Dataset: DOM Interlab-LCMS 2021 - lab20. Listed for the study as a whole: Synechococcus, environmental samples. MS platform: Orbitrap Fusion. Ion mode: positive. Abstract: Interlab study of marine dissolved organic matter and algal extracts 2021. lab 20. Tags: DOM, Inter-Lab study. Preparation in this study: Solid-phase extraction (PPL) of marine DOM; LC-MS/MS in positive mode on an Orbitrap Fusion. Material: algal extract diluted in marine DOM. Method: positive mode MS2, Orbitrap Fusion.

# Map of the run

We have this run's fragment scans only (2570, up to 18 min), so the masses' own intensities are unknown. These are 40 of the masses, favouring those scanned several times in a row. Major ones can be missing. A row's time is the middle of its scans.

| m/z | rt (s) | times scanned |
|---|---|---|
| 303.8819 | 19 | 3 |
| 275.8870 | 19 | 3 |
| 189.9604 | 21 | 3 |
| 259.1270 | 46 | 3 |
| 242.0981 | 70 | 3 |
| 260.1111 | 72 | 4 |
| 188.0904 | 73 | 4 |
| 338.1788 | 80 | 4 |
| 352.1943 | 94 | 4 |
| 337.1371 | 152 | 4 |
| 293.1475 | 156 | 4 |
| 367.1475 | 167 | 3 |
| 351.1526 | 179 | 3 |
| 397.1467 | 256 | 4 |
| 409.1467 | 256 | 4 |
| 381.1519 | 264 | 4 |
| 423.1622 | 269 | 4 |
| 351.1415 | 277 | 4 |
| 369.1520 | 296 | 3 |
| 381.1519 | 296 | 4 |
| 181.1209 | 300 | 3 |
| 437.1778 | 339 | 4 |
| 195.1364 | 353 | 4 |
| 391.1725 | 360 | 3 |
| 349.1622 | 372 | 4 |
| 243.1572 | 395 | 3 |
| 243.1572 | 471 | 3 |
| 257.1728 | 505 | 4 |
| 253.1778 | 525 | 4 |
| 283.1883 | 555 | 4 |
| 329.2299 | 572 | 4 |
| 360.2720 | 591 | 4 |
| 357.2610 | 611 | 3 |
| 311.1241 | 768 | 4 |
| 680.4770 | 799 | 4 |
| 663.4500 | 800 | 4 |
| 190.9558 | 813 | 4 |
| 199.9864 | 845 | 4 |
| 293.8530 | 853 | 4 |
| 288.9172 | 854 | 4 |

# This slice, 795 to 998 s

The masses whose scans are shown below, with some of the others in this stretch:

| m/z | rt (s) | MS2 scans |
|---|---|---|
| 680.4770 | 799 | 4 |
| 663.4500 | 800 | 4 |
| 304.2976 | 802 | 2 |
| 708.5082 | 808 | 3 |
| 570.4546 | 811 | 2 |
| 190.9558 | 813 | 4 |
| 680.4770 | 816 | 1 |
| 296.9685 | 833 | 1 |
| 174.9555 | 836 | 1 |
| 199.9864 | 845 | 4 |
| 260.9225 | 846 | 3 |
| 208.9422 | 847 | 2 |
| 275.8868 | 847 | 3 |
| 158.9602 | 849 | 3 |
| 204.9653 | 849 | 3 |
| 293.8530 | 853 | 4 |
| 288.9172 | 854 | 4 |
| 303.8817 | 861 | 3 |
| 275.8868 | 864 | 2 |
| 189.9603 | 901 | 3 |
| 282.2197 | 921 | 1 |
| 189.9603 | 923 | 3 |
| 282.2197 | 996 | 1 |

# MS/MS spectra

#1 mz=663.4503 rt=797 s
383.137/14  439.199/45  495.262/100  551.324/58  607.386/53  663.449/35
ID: Level 2: Tris(2,4-di-tert-butylphenyl)phosphate | C42H63O4P | [M+H]+ | c1cc(OP(=O)(Oc2ccc(C(C)(C)C)cc2C(C)(C)C)Oc2ccc(C(C)(C)C)cc2C(C)(C)C)c(C(C)(C)C)cc1C(C)(C)C Regioisomers cannot be ruled out by MS2.
Peaks:
663.449 precursor
607.386 C38H56O4P+ (C4H8 lost)
551.324 C34H48O4P+
495.262 C30H40O4P+
439.199 C26H32O4P+
383.137 C22H24O4P+

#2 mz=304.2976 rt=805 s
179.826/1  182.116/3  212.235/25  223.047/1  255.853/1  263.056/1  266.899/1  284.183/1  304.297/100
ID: Composition C21H38N+; not identified further.
Peaks:
304.297 precursor
212.235 C14H30N+ (C7H8 lost)

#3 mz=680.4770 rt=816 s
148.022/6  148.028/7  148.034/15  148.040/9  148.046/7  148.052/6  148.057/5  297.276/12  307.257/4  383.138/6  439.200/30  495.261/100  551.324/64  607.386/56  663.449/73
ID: Tentatively Tris(2,4-di-tert-butylphenyl)phosphate, CC(C)(C)c1ccc(OP(=O)(Oc2ccc(C(C)(C)C)cc2C(C)(C)C)Oc2ccc(C(C)(C)C)cc2C(C)(C)C)c(C(C)(C)C)c1 (C42H63O4P, [M+NH4]+).
Peaks:
663.449 C42H64O4P+ (NH3 lost)
607.386 C38H56O4P+ (C4H11N lost)
551.324 C34H48O4P+
495.261 C30H40O4P+
439.200 C26H32O4P+
383.138 C22H24O4P+
Chance of each structure for C42H63O4P [M+NH4]+:
69% Tris(2,4-di-tert-butylphenyl)phosphate, CC(C)(C)c1ccc(OP(=O)(Oc2ccc(C(C)(C)C)cc2C(C)(C)C)Oc2ccc(C(C)(C)C)cc2C(C)(C)C)c(C(C)(C)C)c1
4% tris(3,5-ditert-butylphenyl) phosphate, CC(C)(C)c1cc(OP(=O)(Oc2cc(C(C)(C)C)cc(C(C)(C)C)c2)Oc2cc(C(C)(C)C)cc(C(C)(C)C)c2)cc(C(C)(C)C)c1
27% not listed

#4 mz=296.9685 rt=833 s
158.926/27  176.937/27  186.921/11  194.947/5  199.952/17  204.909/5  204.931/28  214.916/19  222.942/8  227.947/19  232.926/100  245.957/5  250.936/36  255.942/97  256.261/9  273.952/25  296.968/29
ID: Likely inorganic or metal-containing ion.

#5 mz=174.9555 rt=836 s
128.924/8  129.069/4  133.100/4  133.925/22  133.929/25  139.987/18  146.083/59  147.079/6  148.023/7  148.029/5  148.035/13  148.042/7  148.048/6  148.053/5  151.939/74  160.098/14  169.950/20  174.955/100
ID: No annotation.

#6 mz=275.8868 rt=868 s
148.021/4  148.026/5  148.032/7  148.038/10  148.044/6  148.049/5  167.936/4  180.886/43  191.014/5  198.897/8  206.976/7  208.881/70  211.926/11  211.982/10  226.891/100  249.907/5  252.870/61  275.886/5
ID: Likely inorganic or metal-containing ion.

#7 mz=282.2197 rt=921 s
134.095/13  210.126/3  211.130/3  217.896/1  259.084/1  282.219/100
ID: Composition C20H28N+; not identified further.
Peaks:
282.219 precursor
210.126 C15H16N+ (C5H12 lost)
134.095 C9H12N+
Chance of each structure for C20H27N [M+H]+:
14% N-phenyl-4-(2,4,4-trimethylpentan-2-yl)aniline, CC(C)(C)CC(C)(C)c1ccc(Nc2ccccc2)cc1
86% not listed

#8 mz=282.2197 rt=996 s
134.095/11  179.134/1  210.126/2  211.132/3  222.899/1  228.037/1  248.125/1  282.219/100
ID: Composition C20H28N+; not identified further. This scan alone may not settle the call.
Peaks:
282.219 precursor
210.126 C15H16N+ (C5H12 lost)
134.095 C9H12N+
Chance of each structure for C20H27N [M+H]+:
24% N-phenyl-4-(2,4,4-trimethylpentan-2-yl)aniline, CC(C)(C)CC(C)(C)c1ccc(Nc2ccccc2)cc1
76% not listed

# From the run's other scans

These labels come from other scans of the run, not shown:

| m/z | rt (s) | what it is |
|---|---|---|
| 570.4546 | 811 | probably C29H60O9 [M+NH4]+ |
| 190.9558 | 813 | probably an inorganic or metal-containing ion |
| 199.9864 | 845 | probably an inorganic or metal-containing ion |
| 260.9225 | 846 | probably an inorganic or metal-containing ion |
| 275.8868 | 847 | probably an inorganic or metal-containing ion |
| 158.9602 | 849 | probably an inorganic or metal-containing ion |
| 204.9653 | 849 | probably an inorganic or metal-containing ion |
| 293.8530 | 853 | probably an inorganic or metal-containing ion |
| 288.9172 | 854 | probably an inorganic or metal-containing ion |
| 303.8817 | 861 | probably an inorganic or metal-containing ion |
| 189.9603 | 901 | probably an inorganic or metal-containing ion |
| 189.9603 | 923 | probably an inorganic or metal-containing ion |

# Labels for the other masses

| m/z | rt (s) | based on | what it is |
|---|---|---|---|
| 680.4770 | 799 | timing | probably [M+NH4]+ of the molecule that gives 663.4500 (putatively Tris(2,4-di-tert-butylphenyl)phosphate), usually a lab contaminant |
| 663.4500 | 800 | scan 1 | putatively Tris(2,4-di-tert-butylphenyl)phosphate, C42H63O4P [M+H]+, usually a lab contaminant |
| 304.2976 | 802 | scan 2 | C21H38N+ |
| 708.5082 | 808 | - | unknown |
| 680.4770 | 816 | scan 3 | tentatively Tris(2,4-di-tert-butylphenyl)phosphate, C42H63O4P [M+NH4]+, usually a lab contaminant |
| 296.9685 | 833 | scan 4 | probably an inorganic or metal-containing ion |
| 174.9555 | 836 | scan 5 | unknown |
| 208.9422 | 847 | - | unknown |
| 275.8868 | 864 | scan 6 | probably an inorganic or metal-containing ion |
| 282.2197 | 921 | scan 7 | C20H28N+ |
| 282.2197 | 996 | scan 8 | probably C20H28N+ |

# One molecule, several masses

- At 800 s, 2 masses probably come from one molecule, putatively Tris(2,4-di-tert-butylphenyl)phosphate (C42H63O4P), usually a lab contaminant: 663.4500 [M+H]+ and 680.4770 [M+NH4]+.